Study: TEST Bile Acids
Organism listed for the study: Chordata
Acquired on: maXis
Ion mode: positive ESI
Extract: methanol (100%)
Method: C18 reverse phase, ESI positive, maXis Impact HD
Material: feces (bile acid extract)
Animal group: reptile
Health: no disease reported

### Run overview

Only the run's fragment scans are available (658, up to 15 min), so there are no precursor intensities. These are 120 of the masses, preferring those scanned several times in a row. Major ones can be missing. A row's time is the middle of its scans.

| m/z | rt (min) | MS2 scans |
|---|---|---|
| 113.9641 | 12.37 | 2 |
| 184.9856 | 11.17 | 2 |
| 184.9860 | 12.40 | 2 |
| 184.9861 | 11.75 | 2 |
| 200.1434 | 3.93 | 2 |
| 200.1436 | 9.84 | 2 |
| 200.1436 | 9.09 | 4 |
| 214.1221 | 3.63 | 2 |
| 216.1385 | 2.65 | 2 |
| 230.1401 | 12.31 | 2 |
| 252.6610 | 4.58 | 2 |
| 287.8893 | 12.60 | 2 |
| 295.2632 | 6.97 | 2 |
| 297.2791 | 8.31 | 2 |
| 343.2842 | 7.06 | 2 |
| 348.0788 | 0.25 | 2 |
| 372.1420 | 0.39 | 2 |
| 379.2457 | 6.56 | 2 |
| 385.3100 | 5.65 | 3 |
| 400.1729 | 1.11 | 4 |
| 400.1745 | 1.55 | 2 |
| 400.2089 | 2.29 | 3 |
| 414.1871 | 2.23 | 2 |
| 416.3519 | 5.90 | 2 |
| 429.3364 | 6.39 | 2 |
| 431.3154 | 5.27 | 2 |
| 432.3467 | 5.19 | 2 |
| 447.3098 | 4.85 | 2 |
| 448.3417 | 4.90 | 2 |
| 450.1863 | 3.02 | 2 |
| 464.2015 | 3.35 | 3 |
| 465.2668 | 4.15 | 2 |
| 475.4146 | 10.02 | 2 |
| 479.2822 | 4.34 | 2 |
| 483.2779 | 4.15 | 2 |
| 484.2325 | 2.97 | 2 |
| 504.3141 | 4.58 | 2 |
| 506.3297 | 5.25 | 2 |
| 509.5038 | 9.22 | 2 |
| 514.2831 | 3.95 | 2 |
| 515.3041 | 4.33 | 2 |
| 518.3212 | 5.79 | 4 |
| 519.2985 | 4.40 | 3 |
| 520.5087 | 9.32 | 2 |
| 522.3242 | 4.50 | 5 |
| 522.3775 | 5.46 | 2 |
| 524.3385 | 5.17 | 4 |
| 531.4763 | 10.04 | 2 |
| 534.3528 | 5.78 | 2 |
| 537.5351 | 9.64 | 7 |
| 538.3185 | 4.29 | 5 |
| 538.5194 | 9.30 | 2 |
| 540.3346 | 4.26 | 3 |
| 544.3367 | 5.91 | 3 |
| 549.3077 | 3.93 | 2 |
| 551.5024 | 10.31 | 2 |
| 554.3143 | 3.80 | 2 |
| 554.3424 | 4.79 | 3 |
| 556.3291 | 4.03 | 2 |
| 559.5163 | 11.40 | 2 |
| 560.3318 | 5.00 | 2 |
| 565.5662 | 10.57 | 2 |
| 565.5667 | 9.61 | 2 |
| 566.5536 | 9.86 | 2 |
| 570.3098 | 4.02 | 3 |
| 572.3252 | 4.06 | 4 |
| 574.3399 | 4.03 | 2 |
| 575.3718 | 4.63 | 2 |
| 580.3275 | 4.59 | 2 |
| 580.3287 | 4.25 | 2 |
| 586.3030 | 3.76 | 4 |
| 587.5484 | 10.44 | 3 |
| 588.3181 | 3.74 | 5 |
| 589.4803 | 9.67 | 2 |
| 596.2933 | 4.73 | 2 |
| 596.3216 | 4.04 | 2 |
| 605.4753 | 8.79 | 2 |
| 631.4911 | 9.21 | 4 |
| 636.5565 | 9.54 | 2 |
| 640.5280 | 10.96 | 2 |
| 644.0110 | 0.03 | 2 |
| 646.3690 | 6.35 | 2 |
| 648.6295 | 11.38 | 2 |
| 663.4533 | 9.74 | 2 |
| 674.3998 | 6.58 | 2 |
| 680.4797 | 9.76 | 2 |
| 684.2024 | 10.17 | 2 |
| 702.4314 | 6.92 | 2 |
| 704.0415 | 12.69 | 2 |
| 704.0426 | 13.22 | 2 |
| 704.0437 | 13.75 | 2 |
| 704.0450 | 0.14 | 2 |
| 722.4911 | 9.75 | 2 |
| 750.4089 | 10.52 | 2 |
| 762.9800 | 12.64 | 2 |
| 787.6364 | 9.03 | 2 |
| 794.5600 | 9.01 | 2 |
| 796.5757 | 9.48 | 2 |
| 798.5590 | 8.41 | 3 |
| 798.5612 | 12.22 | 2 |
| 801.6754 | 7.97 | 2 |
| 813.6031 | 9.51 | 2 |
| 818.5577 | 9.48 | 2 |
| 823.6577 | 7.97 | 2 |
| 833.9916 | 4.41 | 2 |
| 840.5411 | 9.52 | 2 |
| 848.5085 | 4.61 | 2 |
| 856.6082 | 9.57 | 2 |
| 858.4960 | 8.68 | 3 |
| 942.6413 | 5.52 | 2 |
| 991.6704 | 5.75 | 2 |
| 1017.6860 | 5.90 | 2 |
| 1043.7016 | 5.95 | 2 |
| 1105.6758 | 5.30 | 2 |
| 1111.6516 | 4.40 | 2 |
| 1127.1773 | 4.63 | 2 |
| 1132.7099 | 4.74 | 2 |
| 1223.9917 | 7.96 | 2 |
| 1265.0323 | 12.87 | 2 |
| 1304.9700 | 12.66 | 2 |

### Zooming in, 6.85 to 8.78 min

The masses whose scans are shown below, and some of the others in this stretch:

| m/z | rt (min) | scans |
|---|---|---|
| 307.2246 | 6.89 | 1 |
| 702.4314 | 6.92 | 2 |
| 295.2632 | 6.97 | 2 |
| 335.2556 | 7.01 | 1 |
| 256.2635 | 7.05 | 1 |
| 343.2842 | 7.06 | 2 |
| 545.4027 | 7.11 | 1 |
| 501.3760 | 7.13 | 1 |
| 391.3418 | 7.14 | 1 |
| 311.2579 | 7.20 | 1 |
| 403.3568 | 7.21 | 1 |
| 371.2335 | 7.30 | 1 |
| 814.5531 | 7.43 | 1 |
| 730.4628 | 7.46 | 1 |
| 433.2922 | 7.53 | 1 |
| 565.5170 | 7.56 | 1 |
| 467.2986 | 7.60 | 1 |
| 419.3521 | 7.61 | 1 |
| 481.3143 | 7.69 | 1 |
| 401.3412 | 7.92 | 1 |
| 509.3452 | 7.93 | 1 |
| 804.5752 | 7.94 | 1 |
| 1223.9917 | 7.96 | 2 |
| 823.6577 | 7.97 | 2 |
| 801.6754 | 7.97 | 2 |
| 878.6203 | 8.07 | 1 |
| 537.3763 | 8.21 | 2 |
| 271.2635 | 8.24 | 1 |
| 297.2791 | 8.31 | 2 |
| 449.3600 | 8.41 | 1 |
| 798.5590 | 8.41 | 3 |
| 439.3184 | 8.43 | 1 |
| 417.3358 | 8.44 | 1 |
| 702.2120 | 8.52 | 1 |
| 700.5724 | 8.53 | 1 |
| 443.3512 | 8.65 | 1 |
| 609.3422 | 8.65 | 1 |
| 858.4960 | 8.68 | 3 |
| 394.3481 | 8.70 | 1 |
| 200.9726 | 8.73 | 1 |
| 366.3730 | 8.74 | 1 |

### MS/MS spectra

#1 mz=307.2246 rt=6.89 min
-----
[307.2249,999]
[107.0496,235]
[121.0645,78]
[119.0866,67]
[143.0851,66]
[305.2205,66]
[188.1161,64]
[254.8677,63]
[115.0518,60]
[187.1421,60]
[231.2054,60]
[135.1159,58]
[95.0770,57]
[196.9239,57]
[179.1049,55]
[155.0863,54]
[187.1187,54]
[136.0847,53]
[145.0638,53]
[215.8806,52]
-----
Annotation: Fragments with one fitting formula: 107.0496 C7H7O+.

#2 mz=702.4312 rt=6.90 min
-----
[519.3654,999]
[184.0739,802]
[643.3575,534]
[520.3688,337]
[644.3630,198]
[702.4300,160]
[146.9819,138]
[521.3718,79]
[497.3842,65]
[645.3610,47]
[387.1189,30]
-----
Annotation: C34H66NNaO10P+; most likely C34H66NO10P as [M+Na]+. No structure assigned. Class: Glycerophospholipids.
Peaks:
702.4300 = C34H66NNaO10P+ precursor
643.3575 = C31H57NaO10P+ (loss of C3H9N)
519.3654 = C29H52NaO6+ (loss of C5H14NO4P)
497.3842 = C29H53O6+
146.9819 = C2H5NaO4P+

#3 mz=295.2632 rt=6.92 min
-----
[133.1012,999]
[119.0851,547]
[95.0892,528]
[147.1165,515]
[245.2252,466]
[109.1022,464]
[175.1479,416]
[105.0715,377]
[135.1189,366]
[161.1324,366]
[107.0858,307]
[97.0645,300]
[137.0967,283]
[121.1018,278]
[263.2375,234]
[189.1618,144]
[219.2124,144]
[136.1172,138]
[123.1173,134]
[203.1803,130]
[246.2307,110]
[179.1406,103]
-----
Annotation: C19H35O2+; most likely C19H34O2 as [M+H]+. No structure assigned. Class: Fatty Acyls.
Peaks:
263.2375 = C18H31O+ (loss of CH4O)
161.1324 = C12H17+
147.1165 = C11H15+
137.0967 = C9H13O+ (loss of C10H22O)
133.1012 = C10H13+
123.1173 = C9H15+ (loss of C10H20O2)
121.1018 = C9H13+ (loss of C10H22O2)
119.0851 = C9H11+
109.1022 = C8H13+ (loss of C11H22O2)
107.0858 = C8H11+ (loss of C11H24O2)
97.0645 = C6H9O+ (loss of C13H26O)

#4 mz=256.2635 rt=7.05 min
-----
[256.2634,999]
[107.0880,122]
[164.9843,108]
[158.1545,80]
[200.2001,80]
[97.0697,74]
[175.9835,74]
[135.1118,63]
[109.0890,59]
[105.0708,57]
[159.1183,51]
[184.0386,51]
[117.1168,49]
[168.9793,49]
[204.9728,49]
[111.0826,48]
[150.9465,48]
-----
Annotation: Ion formula probably C16H34NO+. A better scan would help confirm this.

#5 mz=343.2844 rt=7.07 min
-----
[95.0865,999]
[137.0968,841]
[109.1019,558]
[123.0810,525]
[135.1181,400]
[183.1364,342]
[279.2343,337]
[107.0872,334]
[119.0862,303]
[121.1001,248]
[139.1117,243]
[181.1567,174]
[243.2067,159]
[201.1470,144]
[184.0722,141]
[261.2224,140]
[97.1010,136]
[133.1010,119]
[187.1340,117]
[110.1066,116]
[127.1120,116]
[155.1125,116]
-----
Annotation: Ion formula probably C20H39O4+.
Peaks:
261.2224 = C18H29O+
139.1117 = C9H15O+
137.0968 = C9H13O+
133.1010 = C10H13+
127.1120 = C8H15O+
123.0810 = C8H11O+
119.0862 = C9H11+
109.1019 = C8H13+
97.1010 = C7H13+
95.0865 = C7H11+

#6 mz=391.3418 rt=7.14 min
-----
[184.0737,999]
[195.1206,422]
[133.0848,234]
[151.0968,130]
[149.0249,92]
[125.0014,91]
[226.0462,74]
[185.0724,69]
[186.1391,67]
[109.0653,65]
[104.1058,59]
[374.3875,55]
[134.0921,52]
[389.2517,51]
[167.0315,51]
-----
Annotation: Fragments with one fitting formula: 151.0968 C6H15O4+, 109.0653 C7H9O+.

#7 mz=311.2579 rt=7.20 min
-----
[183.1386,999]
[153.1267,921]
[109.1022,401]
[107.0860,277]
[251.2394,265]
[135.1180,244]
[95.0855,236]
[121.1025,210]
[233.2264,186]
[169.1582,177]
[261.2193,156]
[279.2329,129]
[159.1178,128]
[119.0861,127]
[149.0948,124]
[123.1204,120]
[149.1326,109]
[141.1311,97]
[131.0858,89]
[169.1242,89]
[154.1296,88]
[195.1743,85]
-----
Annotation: Ion formula probably C19H35O3+. The call may need more than this one scan.
Peaks:
279.2329 = C18H31O2+ (loss of CH4O)
233.2264 = C17H29+ (loss of C2H6O3)
195.1743 = C13H23O+ (loss of C6H12O2)
183.1386 = C11H19O2+ (loss of C8H16O)
169.1582 = C11H21O+ (loss of C8H14O2)
159.1178 = C12H15+
153.1267 = C10H17O+ (loss of C9H18O2)
149.1326 = C11H17+ (loss of C8H18O3)
131.0858 = C10H11+
119.0861 = C9H11+
109.1022 = C8H13+
107.0860 = C8H11+
95.0855 = C7H11+

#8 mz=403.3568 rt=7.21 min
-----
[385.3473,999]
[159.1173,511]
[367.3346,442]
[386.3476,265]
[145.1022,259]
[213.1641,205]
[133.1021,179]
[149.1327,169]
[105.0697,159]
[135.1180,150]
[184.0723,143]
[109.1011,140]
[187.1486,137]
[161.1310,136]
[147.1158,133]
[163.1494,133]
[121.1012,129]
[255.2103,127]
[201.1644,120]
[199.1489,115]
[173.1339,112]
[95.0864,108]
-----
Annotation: C27H47O2+; most likely C27H46O2 as [M+H]+. No structure assigned. Class: Steroids and steroid derivatives.
Possible structures for C27H46O2 [M+H]+ (probability):
14% CC(C)CCCC(C)C1CCC2C3CC4OC45CC(O)CCC5(C)C3CCC12C
11% 4beta-hydroxy-cholesterol (LMST01010014), CC(C)CCCC(C)C1CCC2C3CC=C4C(O)C(O)CCC4(C)C3CCC12C
8% CC(C)CCCC(C)C1CCC2C3CC(O)C4(C)CC(O)CCC4=C3CCC12C
6% 5Alpha-Cholestan-3Beta-Ol-6-One, CC(C)CCCC(C)C1CCC2C3CC(=O)C4CC(O)CCC4(C)C3CCC12C
5% CC(C)CCCC(C)C1CCC2C3CC=C4CC(O)CCC4(C)C3C(O)CC12C
56% none of these
Peaks:
385.3473 = C27H45O+ (loss of H2O)
213.1641 = C16H21+
201.1644 = C15H21+
199.1489 = C15H19+
187.1486 = C14H19+
159.1173 = C12H15+
149.1327 = C11H17+
145.1022 = C11H13+
133.1021 = C10H13+
121.1012 = C9H13+
109.1011 = C8H13+
105.0697 = C8H9+
95.0864 = C7H11+

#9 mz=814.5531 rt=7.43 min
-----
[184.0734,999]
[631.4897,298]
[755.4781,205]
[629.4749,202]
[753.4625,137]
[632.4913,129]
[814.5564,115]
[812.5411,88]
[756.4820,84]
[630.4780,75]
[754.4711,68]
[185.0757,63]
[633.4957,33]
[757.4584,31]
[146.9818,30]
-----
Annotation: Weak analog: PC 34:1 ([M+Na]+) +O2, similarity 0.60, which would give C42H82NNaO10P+.

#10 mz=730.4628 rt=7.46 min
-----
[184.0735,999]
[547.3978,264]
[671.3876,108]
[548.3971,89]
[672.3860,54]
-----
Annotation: Composition C36H70NNaO10P+; not identified further. Class: Glycerophospholipids.
Peaks:
672.3860 = C32H60NNaO10P+ (loss of C4H10)
671.3876 = C33H61NaO10P+ (loss of C3H9N)

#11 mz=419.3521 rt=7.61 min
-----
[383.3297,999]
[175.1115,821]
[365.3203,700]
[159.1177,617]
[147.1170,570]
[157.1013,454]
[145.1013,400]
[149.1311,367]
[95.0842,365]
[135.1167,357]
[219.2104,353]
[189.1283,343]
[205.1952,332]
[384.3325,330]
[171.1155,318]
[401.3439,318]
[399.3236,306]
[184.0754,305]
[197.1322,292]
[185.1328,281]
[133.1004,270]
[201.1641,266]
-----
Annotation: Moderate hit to cholestan-6-oxo-3,5-diol (LMST01010126), CC(C)CCCC(C)C1CCC2C3CC(=O)C4(O)CC(O)CCC4(C)C3CCC12C; C27H46O3 as [M+H]+. The formula is firmer than the structure. (Lipids and lipid-like molecules > Steroids and steroid derivatives).
Peaks:
383.3297 = C27H43O+ (loss of 2 H2O)
365.3203 = C27H41+ (loss of 3 H2O)
197.1322 = C15H17+
189.1283 = C13H17O+
185.1328 = C14H17+
175.1115 = C12H15O+
159.1177 = C12H15+
157.1013 = C12H13+
147.1170 = C11H15+
145.1013 = C11H13+
135.1167 = C10H15+
133.1004 = C10H13+

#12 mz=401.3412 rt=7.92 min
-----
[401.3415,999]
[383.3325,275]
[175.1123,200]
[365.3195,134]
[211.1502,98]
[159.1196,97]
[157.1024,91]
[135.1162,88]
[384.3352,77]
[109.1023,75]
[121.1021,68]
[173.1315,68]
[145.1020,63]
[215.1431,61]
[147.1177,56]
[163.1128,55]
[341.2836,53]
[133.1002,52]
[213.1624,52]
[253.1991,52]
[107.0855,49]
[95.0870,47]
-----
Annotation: Composition C27H45O2+; not identified further. Class: Steroids and steroid derivatives.
Possible structures for C27H44O2 [M+H]+ (probability):
27% alfacalcidol, C=C1C(=CC=C2CCCC3(C)C2CCC3C(C)CCCC(C)C)CC(O)CC1O
12% 7-Oxocholesterol, CC(C)CCCC(C)C1CCC2C3C(=O)C=C4CC(O)CCC4(C)C3CCC12C
10% Calcidiol, C=C1CCC(O)CC1=CC=C1CCCC2(C)C1CCC2C(C)CCCC(C)(C)O
51% none of these
Peaks:
401.3415 = C27H45O2+ precursor
383.3325 = C27H43O+ (loss of H2O)
365.3195 = C27H41+ (loss of 2 H2O)
341.2836 = C24H37O+ (loss of C3H8O)
215.1431 = C15H19O+ (loss of C12H26O)
175.1123 = C12H15O+
163.1128 = C11H15O+
147.1177 = C11H15+
145.1020 = C11H13+
135.1162 = C10H15+
121.1021 = C9H13+
107.0855 = C8H11+

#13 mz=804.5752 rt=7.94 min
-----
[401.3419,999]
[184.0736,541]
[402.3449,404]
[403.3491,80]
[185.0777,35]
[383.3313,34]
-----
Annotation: A weak lead: PS 37:1, C43H82NO10P, [M+H]+.
Peaks:
401.3419 = C27H45O2+

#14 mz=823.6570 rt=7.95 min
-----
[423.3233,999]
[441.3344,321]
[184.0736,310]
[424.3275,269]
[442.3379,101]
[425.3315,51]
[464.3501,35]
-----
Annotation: Level 4: C54H88NaO4+.
Peaks:
441.3344 = C27H46NaO3+
423.3233 = C27H44NaO2+

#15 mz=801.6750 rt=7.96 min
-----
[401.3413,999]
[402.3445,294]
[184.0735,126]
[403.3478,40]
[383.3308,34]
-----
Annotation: Composition C54H89O4+; not identified further. Class: Steroids and steroid derivatives.
Peaks:
401.3413 = C27H45O2+

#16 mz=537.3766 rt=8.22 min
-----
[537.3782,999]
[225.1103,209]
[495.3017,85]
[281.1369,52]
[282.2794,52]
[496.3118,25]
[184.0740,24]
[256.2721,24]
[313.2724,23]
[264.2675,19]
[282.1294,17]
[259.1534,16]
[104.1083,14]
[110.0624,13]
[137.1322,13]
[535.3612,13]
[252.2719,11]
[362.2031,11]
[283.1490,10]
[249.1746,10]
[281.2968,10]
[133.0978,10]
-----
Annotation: Ion formula probably C29H54NaO7+. A better scan would help confirm this.
Peaks:
537.3782 = C29H54NaO7+ precursor
281.1369 = C13H22NaO5+
259.1534 = C13H23O5+
225.1103 = C10H18NaO4+
137.1322 = C10H17+

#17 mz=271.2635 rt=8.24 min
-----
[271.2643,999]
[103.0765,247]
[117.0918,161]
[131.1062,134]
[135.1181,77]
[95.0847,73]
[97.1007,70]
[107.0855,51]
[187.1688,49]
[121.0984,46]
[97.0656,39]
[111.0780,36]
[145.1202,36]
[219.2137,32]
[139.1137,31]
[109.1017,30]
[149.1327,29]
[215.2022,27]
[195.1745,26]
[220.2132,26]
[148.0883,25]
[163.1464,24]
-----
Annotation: [M+H]+ of C17H34O2; a weak lead is Methyl hexadecanoate, CCCCCCCCCCCCCCCC(=O)OC or something close to it. Class: Fatty Acyls.
Peaks:
271.2643 = C17H35O2+ precursor
187.1688 = C11H23O2+ (loss of C6H12)
149.1327 = C11H17+
131.1062 = C7H15O2+ (loss of C10H20)
117.0918 = C6H13O2+ (loss of C11H22)
109.1017 = C8H13+
107.0855 = C8H11+
97.1007 = C7H13+ (loss of C10H22O2)
97.0656 = C6H9O+
95.0847 = C7H11+

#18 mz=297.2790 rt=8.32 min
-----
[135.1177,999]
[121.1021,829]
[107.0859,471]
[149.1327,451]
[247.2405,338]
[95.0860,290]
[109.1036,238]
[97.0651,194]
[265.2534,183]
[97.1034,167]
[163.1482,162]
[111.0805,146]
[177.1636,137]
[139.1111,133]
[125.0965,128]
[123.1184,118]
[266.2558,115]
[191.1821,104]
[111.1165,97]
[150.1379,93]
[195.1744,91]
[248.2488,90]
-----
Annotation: C19H37O2+; most likely C19H36O2 as [M+H]+. No structure assigned. Class: Fatty Acyls.
Peaks:
265.2534 = C18H33O+ (loss of CH4O)
195.1744 = C13H23O+ (loss of C6H14O)
163.1482 = C12H19+
149.1327 = C11H17+
139.1111 = C9H15O+ (loss of C10H22O)
135.1177 = C10H15+
125.0965 = C8H13O+ (loss of C11H24O)
121.1021 = C9H13+
111.1165 = C8H15+ (loss of C11H22O2)
111.0805 = C7H11O+ (loss of C12H26O)
107.0859 = C8H11+
97.0651 = C6H9O+
95.0860 = C7H11+

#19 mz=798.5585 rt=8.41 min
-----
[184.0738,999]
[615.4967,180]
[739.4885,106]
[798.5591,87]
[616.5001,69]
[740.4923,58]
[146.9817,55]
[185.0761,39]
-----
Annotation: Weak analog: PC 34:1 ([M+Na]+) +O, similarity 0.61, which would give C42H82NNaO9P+.

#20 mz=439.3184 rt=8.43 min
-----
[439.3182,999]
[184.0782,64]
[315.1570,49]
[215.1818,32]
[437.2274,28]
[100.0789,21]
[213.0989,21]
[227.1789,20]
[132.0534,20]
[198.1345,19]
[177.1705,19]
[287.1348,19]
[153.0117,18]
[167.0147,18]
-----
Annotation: Ion formula probably C27H44NaO3+. This ion alone may not settle the call.

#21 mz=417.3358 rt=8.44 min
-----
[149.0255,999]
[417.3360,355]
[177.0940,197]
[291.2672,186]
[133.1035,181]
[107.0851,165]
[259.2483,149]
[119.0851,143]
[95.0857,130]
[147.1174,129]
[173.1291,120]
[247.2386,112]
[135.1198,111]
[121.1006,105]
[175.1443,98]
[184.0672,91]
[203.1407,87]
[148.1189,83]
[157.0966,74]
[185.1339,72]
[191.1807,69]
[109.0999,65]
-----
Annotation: Composition C27H45O3+; not identified further. Much of the strong signal is not assigned to this ion.

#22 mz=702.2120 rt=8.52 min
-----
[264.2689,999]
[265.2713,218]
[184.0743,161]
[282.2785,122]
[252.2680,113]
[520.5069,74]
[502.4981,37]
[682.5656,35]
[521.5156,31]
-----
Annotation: Likely siloxane background ion. A better scan would help confirm this.

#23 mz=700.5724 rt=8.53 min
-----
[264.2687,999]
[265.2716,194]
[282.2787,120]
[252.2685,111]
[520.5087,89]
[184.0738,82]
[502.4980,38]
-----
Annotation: [M+H]+ of HexCer 18:1;O2/16:0, C40H77NO8 (rule-based lipid annotation).
Peaks:
520.5087 = C34H66NO2+ (loss of C6H12O6)
282.2787 = C18H36NO+
264.2687 = C18H34N+
252.2685 = C17H34N+

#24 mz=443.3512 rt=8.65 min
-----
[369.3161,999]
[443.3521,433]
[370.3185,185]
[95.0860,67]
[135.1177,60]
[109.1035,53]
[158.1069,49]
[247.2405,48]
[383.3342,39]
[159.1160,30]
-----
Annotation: C29H47O3+; most likely C29H46O3 as [M+H]+. No structure assigned.
Possible structures for C29H46O3 [M+H]+ (probability):
11% 7-Oxocholesteryl acetate, CC(=O)OC1CCC2(C)C(=CC(=O)C3C2CCC2(C)C(C(C)CCCC(C)C)CCC32)C1
6% CC=CC(OC(=O)CC)C(C)C1CCC2C3CC(OC)C45CC4CCC5(C)C3CCC12C
5% CC(=O)OC1CCC2(C)C(=CCC3C2CCC2(C)C(C(C)CCCC(C)C)CCC32)C1=O
78% none of these
Peaks:
443.3521 = C29H47O3+ precursor
369.3161 = C26H41O+ (loss of C3H6O2)
135.1177 = C10H15+
95.0860 = C7H11+

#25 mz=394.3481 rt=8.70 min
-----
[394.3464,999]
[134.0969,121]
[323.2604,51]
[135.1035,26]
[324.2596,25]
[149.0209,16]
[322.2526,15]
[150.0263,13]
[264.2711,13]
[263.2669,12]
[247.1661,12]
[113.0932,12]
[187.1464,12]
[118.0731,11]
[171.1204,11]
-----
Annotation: Likely DODPA, CC(C)(C)CC(C)(C)c1ccc(Nc2ccc(C(C)(C)CC(C)(C)C)cc2)cc1 (C28H43N, [M+H]+). Class: Benzene and substituted derivatives. A better scan would help confirm this.
Possible structures for C28H43N [M+H]+ (probability):
72% DODPA, CC(C)(C)CC(C)(C)c1ccc(Nc2ccc(C(C)(C)CC(C)(C)C)cc2)cc1
8% CCC(C)CC(C)(C)c1ccc(Nc2ccc(C(C)(C)CC(C)(C)C)cc2)cc1
3% CC(C)CCC(C)(C)c1ccc(Nc2ccc(C(C)(C)CC(C)(C)C)cc2)cc1
17% none of these
Peaks:
394.3464 = C28H44N+ precursor
323.2604 = C23H33N+•
322.2526 = C23H32N+ (*C(C)(C)c1ccc(Nc2ccc(C(C)(C)CC(C)(C)C)cc2)cc1)
135.1035 = C9H13N+•
134.0969 = C9H12N+

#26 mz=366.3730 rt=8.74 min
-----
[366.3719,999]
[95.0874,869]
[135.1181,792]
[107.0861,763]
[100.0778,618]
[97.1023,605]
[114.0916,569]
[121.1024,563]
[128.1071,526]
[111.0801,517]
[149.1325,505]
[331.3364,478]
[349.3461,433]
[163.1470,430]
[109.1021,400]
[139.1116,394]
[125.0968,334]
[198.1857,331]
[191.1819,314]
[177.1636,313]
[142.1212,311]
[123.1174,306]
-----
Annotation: Composition C24H48NO+; not identified further.

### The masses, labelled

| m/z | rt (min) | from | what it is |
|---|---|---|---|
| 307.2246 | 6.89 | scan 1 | unknown |
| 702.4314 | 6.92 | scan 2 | probably C34H66NO10P [M+Na]+ |
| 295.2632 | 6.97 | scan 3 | probably C19H34O2 [M+H]+ |
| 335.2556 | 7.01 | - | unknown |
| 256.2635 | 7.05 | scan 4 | tentatively C16H34NO+ |
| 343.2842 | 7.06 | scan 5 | tentatively C20H39O4+ |
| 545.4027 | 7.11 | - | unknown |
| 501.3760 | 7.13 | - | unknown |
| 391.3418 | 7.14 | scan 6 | unknown |
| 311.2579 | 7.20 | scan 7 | tentatively C19H35O3+ |
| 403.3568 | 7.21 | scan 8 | probably C27H46O2 [M+H]+ |
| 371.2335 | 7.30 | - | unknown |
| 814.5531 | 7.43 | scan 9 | unknown |
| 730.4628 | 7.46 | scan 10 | C36H70NNaO10P+ |
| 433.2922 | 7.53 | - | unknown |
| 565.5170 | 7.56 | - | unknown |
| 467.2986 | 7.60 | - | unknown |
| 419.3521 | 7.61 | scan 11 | tentatively cholestan-6-oxo-3,5-diol (LMST01010126) or an isomer, C27H46O3 [M+H]+ |
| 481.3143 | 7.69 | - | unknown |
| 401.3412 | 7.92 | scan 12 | C27H45O2+ |
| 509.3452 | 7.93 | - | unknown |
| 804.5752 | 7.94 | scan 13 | tentatively PS 37:1, C43H82NO10P [M+H]+ |
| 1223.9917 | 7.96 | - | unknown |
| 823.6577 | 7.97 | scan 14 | C54H88NaO4+ |
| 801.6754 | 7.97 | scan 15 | C54H89O4+ |
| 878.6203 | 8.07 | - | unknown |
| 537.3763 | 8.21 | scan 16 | tentatively C29H54NaO7+ |
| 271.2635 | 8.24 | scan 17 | tentatively Methyl hexadecanoate or an isomer, C17H34O2 [M+H]+ |
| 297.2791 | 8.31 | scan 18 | probably C19H36O2 [M+H]+ |
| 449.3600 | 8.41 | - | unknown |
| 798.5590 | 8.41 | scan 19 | unknown |
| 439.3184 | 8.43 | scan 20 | tentatively C27H44NaO3+ |
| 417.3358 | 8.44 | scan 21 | probably C27H45O3+ (the spectrum may be mixed) |
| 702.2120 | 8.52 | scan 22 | probably a siloxane background ion |
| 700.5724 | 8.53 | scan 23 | HexCer 18:1;O2/16:0, C40H77NO8 [M+H]+ |
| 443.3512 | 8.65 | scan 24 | probably C29H46O3 [M+H]+ |
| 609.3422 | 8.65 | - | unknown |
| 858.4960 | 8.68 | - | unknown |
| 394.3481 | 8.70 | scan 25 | likely DODPA, C28H43N [M+H]+, usually a lab contaminant |
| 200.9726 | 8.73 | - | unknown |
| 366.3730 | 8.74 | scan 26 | probably C24H48NO+ |